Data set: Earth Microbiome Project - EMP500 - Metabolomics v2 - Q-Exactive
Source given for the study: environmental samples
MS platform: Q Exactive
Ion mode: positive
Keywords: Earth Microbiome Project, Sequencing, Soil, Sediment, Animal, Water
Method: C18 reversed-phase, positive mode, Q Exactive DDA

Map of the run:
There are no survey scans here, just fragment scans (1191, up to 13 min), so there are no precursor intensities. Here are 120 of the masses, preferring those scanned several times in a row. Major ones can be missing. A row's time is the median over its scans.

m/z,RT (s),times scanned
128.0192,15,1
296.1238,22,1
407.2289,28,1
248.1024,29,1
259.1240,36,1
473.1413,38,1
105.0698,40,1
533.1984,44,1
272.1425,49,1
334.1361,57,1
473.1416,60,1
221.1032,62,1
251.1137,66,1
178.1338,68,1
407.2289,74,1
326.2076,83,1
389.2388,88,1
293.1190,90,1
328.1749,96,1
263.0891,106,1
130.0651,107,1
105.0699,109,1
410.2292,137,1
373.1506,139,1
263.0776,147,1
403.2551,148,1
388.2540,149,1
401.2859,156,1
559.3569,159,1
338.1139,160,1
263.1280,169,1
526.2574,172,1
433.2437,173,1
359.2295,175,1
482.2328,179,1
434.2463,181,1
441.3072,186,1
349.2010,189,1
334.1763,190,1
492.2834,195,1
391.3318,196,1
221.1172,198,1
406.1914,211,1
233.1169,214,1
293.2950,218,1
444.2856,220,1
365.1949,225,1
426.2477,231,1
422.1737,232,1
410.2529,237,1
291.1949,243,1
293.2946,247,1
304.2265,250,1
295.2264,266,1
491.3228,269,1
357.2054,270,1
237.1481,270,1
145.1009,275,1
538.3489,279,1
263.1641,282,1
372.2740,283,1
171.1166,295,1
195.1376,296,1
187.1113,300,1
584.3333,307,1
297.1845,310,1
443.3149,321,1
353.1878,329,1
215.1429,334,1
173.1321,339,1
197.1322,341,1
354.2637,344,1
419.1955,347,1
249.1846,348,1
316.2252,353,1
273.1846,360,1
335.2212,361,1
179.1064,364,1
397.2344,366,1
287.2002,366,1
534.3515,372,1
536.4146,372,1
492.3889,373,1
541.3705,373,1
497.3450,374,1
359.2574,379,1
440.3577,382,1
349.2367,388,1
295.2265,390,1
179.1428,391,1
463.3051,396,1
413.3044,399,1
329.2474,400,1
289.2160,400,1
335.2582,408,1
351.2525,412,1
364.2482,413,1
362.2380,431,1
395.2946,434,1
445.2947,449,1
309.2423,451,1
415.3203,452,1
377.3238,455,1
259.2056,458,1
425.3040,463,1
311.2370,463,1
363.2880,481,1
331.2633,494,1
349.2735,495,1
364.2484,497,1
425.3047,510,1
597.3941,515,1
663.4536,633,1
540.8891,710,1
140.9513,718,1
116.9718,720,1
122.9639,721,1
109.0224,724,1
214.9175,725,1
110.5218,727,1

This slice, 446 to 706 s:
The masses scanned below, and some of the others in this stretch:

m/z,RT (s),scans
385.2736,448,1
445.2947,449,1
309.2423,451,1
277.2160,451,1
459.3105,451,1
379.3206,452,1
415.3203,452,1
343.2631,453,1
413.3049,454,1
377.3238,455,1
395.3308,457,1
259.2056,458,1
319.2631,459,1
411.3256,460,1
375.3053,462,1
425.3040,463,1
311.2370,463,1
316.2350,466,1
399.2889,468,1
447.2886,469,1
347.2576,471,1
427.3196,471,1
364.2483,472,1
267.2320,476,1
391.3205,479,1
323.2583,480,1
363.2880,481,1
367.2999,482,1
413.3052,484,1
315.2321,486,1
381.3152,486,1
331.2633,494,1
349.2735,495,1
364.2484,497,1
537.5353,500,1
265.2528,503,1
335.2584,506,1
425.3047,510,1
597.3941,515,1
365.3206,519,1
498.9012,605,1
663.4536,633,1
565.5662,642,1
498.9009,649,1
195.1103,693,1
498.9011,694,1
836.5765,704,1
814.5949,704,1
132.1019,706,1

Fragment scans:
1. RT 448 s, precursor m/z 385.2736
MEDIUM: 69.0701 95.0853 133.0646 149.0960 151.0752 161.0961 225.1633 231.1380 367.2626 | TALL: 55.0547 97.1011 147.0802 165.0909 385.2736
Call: The ion is C25H37O3+. (p = 0.99).
Annotated peaks: 55.0547 C4H7+; 69.0701 C5H9+; 95.0853 C7H11+; 97.1011 C7H13+; 133.0646 C9H9O+; 147.0802 C10H11O+; 149.0960 C10H13O+; 151.0752 C9H11O2+; 161.0961 C11H13O+; 165.0909 C10H13O2+; 225.1633 C17H21+; 231.1380 C15H19O2+; 367.2626 C25H35O2+ loss of H2O; 385.2736 C25H37O3+ (precursor)

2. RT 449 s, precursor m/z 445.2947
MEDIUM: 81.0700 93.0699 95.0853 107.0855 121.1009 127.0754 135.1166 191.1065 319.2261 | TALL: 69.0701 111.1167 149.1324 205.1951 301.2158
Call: The ion is C27H41O5+. (p = 0.94). Class: Prenol lipids.
Annotated peaks: 69.0701 C5H9+; 81.0700 C6H9+; 93.0699 C7H9+; 95.0853 C7H11+; 107.0855 C8H11+; 111.1167 C8H15+; 121.1009 C9H13+; 127.0754 C7H11O2+; 135.1166 C10H15+; 149.1324 C11H17+; 191.1065 C12H15O2+; 205.1951 C15H25+; 301.2158 C20H29O2+; 319.2261 C20H31O3+

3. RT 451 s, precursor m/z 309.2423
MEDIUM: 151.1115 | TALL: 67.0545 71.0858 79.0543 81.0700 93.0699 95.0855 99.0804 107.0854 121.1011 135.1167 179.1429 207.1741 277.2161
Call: The ion is C19H33O3+. (p = 1.00). Class: Fatty Acyls.
Annotated peaks: 67.0545 C5H7+; 71.0858 C5H11+; 79.0543 C6H7+; 81.0700 C6H9+; 93.0699 C7H9+; 95.0855 C7H11+; 99.0804 C6H11O+; 107.0854 C8H11+; 121.1011 C9H13+; 135.1167 C10H15+; 151.1115 C10H15O+; 179.1429 C12H19O+; 207.1741 C14H23O+; 277.2161 C18H29O2+ loss of CH4O

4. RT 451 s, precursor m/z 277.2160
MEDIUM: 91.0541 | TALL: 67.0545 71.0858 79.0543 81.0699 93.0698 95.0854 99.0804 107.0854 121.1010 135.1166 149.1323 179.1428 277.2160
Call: The ion is C18H29O2+. May be an in-source fragment. (p = 1.00).
Annotated peaks: 67.0545 C5H7+; 71.0858 C5H11+; 79.0543 C6H7+; 81.0699 C6H9+; 91.0541 C7H7+; 93.0698 C7H9+; 95.0854 C7H11+; 99.0804 C6H11O+; 107.0854 C8H11+; 121.1010 C9H13+; 135.1166 C10H15+; 149.1323 C11H17+; 179.1428 C12H19O+ loss of C6H10O; 277.2160 C18H29O2+ (precursor)

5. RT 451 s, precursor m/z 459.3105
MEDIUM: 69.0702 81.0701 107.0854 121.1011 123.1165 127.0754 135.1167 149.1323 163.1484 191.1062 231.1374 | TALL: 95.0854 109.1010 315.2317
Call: The ion is C28H43O5+. (p = 0.98). Class: Prenol lipids.
Annotated peaks: 69.0702 C5H9+; 81.0701 C6H9+; 95.0854 C7H11+; 107.0854 C8H11+; 109.1010 C8H13+; 121.1011 C9H13+; 123.1165 C9H15+; 127.0754 C7H11O2+; 135.1167 C10H15+; 149.1323 C11H17+; 163.1484 C12H19+; 191.1062 C12H15O2+; 231.1374 C15H19O2+; 315.2317 C21H31O2+

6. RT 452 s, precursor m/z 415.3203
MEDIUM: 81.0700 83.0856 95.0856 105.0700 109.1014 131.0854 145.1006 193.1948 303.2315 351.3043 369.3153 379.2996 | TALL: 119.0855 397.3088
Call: The ion is C27H43O3+. (p = 0.99).
Annotated peaks: 81.0700 C6H9+; 83.0856 C6H11+; 95.0856 C7H11+; 105.0700 C8H9+; 109.1014 C8H13+; 119.0855 C9H11+; 145.1006 C11H13+; 193.1948 C14H25+; 303.2315 C20H31O2+; 351.3043 C26H39+ loss of CH2O2 + H2O; 369.3153 C26H41O+ loss of CH2O2; 379.2996 C27H39O+ loss of 2 H2O; 397.3088 C27H41O2+ loss of H2O

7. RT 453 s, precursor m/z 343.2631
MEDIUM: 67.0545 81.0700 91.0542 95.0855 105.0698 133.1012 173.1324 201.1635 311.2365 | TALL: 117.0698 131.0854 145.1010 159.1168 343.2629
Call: The ion is C23H35O2+. (p = 1.00).
Annotated peaks: 67.0545 C5H7+; 81.0700 C6H9+; 91.0542 C7H7+; 95.0855 C7H11+; 105.0698 C8H9+; 117.0698 C9H9+; 133.1012 C10H13+; 145.1010 C11H13+; 159.1168 C12H15+; 173.1324 C13H17+; 201.1635 C15H21+; 311.2365 C22H31O+ loss of CH4O; 343.2629 C23H35O2+ (precursor)

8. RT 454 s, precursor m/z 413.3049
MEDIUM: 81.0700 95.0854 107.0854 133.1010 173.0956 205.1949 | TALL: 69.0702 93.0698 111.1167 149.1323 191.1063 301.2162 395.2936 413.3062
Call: The ion is C27H41O3+. (p = 1.00). Class: Steroids and steroid derivatives.
Annotated peaks: 69.0702 C5H9+; 81.0700 C6H9+; 93.0698 C7H9+; 95.0854 C7H11+; 107.0854 C8H11+; 111.1167 C8H15+; 133.1010 C10H13+; 149.1323 C11H17+; 173.0956 C12H13O+; 191.1063 C12H15O2+; 205.1949 C15H25+; 301.2162 C20H29O2+; 395.2936 C27H39O2+ loss of H2O; 413.3062 C27H41O3+ (precursor)

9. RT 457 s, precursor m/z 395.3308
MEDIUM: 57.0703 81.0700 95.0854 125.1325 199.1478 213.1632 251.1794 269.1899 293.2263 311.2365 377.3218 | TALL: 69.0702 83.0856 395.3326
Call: C28H43O+; most likely C28H42O as [M+H]+. No structure assigned. (p = 0.77). Class: Steroids and steroid derivatives.
Ranked candidates: CC(C)C(C)C=CC(C)C1CC=C2C3=C(CCC21C)C1(C)CCC(O)CC1=CC3 as [M+H]+: 0.22; Cerevisterol, CC(C)C(C)C=CC(C)C1CCC2C3=CC(O)C4(O)CC(O)CCC4(C)C3CCC21C as [M+H-2H2O]+: 0.14; something else: 0.64
Annotated peaks: 57.0703 C4H9+; 69.0702 C5H9+; 81.0700 C6H9+; 83.0856 C6H11+; 95.0854 C7H11+; 125.1325 C9H17+; 199.1478 C15H19+; 213.1632 C16H21+; 251.1794 C19H23+; 269.1899 C19H25O+; 293.2263 C22H29+; 311.2365 C22H31O+ loss of C6H12; 395.3326 C28H43O+ (precursor)

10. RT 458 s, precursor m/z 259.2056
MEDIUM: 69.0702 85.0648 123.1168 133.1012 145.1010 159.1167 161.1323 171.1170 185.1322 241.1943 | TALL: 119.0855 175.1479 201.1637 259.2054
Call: The ion is C18H27O+. (p = 1.00). Class: Prenol lipids.
Annotated peaks: 69.0702 C5H9+; 85.0648 C5H9O+; 119.0855 C9H11+; 123.1168 C9H15+; 133.1012 C10H13+; 145.1010 C11H13+; 159.1167 C12H15+; 161.1323 C12H17+ loss of C6H10O; 171.1170 C13H15+ loss of C5H12O; 175.1479 C13H19+ loss of C5H8O; 185.1322 C14H17+ loss of C4H10O; 201.1637 C15H21+ loss of C3H6O; 241.1943 C18H25+ loss of H2O; 259.2054 C18H27O+ (precursor)

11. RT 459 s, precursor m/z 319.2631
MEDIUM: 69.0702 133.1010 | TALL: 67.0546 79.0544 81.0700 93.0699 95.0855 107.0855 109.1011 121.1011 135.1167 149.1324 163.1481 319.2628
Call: The ion is C21H35O2+. (p = 1.00).
Annotated peaks: 67.0546 C5H7+; 69.0702 C5H9+; 79.0544 C6H7+; 81.0700 C6H9+; 93.0699 C7H9+; 95.0855 C7H11+; 107.0855 C8H11+; 109.1011 C8H13+; 121.1011 C9H13+; 133.1010 C10H13+; 135.1167 C10H15+; 149.1324 C11H17+; 163.1481 C12H19+; 319.2628 C21H35O2+ (precursor)

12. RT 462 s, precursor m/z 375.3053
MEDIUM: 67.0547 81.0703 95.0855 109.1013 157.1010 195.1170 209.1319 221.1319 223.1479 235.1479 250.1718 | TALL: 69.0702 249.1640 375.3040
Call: The ion is C28H39+. (p = 1.00).
Annotated peaks: 67.0547 C5H7+; 69.0702 C5H9+; 81.0703 C6H9+; 95.0855 C7H11+; 109.1013 C8H13+; 157.1010 C12H13+; 195.1170 C15H15+; 209.1319 C16H17+; 221.1319 C17H17+; 223.1479 C17H19+; 235.1479 C18H19+; 249.1640 C19H21+; 250.1718 C19H22+•; 375.3040 C28H39+ (precursor)

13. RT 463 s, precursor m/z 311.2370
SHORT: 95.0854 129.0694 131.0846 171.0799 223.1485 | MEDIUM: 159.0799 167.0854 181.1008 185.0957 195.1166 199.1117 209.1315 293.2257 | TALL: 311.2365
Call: The ion is C22H31O+. (p = 0.98).
Annotated peaks: 95.0854 C7H11+; 129.0694 C10H9+; 159.0799 C11H11O+; 167.0854 C13H11+; 171.0799 C12H11O+; 181.1008 C14H13+; 185.0957 C13H13O+; 195.1166 C15H15+; 199.1117 C14H15O+; 209.1315 C16H17+; 223.1485 C17H19+ loss of C5H12O; 293.2257 C22H29+ loss of H2O; 311.2365 C22H31O+ (precursor)

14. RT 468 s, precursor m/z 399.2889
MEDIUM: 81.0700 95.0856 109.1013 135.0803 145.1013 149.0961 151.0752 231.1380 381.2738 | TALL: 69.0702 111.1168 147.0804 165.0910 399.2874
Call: The ion is C26H39O3+. (p = 1.00).
Ranked candidates for C26H38O3 [M+H]+: CC(C)CC=CC(C)C1CCC2C34C=CC5(CC(O)CCC5C3=CCC12C)OO4: 0.21; something else: 0.79
Annotated peaks: 69.0702 C5H9+; 81.0700 C6H9+; 95.0856 C7H11+; 109.1013 C8H13+; 111.1168 C8H15+; 135.0803 C9H11O+; 145.1013 C11H13+; 147.0804 C10H11O+; 149.0961 C10H13O+; 151.0752 C9H11O2+; 165.0910 C10H13O2+; 231.1380 C15H19O2+; 399.2874 C26H39O3+ (precursor)

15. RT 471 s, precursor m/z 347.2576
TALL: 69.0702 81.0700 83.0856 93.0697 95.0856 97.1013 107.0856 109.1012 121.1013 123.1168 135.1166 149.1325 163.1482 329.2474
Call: The ion is C22H35O3+. (p = 1.00).
Annotated peaks: 69.0702 C5H9+; 81.0700 C6H9+; 83.0856 C6H11+; 93.0697 C7H9+; 95.0856 C7H11+; 97.1013 C7H13+; 107.0856 C8H11+; 109.1012 C8H13+; 121.1013 C9H13+; 123.1168 C9H15+; 135.1166 C10H15+; 149.1325 C11H17+; 163.1482 C12H19+; 329.2474 C22H33O2+ loss of H2O

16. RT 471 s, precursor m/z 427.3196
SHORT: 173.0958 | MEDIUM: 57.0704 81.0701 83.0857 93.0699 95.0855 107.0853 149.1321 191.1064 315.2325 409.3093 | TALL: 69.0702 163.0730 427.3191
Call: The ion is C28H43O3+. (p = 1.00).
Annotated peaks: 57.0704 C4H9+; 69.0702 C5H9+; 81.0701 C6H9+; 83.0857 C6H11+; 93.0699 C7H9+; 95.0855 C7H11+; 107.0853 C8H11+; 149.1321 C11H17+; 173.0958 C12H13O+; 191.1064 C12H15O2+; 315.2325 C21H31O2+; 409.3093 C28H41O2+ loss of H2O; 427.3191 C28H43O3+ (precursor)

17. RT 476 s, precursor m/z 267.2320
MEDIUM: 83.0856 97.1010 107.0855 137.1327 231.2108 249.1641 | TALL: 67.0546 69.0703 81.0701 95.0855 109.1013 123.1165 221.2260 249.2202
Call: The ion is C17H31O2+. (p = 0.98).
Annotated peaks: 67.0546 C5H7+; 69.0703 C5H9+; 81.0701 C6H9+; 83.0856 C6H11+; 95.0855 C7H11+; 97.1010 C7H13+; 107.0855 C8H11+; 109.1013 C8H13+; 123.1165 C9H15+; 137.1327 C10H17+; 221.2260 C16H29+ loss of CH2O2; 231.2108 C17H27+ loss of 2 H2O; 249.2202 C17H29O+ loss of H2O

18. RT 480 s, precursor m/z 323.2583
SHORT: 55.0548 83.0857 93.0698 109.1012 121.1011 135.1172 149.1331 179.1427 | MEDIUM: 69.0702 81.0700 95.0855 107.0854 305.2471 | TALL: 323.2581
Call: C20H35O3+; most likely C20H34O3 as [M+H]+. No structure assigned. (p = 0.84). Class: Hydroxy acids and derivatives.
Ranked candidates for C20H34O3 [M+H]+: CCCc1oc(CCCCCCCCCCC(=O)O)c(C)c1C: 0.19; CCCCCc1oc(CCCCCCCCC(=O)O)c(C)c1C: 0.10; something else: 0.71
Annotated peaks: 55.0548 C4H7+; 69.0702 C5H9+; 81.0700 C6H9+; 83.0857 C6H11+; 93.0698 C7H9+; 95.0855 C7H11+; 107.0854 C8H11+; 109.1012 C8H13+; 121.1011 C9H13+; 135.1172 C10H15+; 149.1331 C11H17+; 179.1427 C12H19O+; 305.2471 C20H33O2+ loss of H2O; 323.2581 C20H35O3+ (precursor)

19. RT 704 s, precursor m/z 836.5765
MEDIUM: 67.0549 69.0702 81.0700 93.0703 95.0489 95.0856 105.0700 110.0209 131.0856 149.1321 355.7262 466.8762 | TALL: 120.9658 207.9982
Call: Fragments with one fitting formula: 149.1321 C11H17+, 105.0700 C8H9+, 95.0856 C7H11+, 95.0489 C6H7O+, 93.0703 C7H9+, 81.0700 C6H9+, 69.0702 C5H9+, 67.0549 C5H7+. No confident formula. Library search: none.

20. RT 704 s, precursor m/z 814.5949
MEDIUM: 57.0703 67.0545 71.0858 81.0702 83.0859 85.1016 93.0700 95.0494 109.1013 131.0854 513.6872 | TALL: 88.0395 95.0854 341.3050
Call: Best ion formula, uncertain: C45H85NO9P+. (p = 0.58). Class: Glycerophospholipids.
Ranked candidates for C45H84NO9P [M+H]+: CCCCCCCCCCCCC=CCC=CCCC(=O)OC(COC(=O)CCCCCCCCCCCCCCCCC)COP(=O)(O)OCC(N)C(C)=O: 0.39; something else: 0.61
Annotated peaks: 57.0703 C4H9+; 67.0545 C5H7+; 71.0858 C5H11+; 81.0702 C6H9+; 83.0859 C6H11+; 85.1016 C6H13+; 88.0395 C3H6NO2+; 93.0700 C7H9+; 95.0494 C6H7O+; 95.0854 C7H11+; 109.1013 C8H13+; 341.3050 C21H41O3+

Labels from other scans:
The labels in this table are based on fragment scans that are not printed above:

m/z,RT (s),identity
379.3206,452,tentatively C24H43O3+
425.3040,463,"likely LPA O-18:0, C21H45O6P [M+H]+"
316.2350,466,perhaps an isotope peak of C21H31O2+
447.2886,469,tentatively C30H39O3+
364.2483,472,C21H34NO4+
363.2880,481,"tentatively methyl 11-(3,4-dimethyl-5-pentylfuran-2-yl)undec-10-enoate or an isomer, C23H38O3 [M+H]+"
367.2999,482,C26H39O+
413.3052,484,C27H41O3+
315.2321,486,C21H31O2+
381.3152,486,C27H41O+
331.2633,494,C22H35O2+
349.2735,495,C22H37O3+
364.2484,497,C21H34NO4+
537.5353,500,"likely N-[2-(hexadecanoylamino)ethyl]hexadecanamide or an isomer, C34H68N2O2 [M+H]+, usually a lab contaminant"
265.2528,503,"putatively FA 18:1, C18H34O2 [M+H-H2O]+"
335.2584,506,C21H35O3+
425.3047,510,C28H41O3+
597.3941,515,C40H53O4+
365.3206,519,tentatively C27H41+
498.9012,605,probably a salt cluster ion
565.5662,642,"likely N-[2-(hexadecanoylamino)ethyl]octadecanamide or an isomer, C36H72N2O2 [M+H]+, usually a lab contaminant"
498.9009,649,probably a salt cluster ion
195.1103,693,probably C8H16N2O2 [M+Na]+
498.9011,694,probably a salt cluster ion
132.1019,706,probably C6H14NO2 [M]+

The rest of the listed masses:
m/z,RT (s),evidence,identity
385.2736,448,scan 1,C25H37O3+
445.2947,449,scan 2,C27H41O5+
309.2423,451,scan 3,C19H33O3+
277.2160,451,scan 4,C18H29O2+
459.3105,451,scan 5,C28H43O5+
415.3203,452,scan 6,C27H43O3+
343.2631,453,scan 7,C23H35O2+
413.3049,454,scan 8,C27H41O3+
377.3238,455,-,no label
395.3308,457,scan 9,probably C28H42O [M+H]+
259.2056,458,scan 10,C18H27O+
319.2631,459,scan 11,C21H35O2+
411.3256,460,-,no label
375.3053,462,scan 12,C28H39+
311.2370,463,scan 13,C22H31O+
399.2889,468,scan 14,C26H39O3+
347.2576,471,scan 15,C22H35O3+
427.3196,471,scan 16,C28H43O3+
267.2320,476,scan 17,C17H31O2+
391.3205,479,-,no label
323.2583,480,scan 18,probably C20H34O3 [M+H]+
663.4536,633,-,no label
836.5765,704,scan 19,no label
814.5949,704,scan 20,tentatively C45H85NO9P+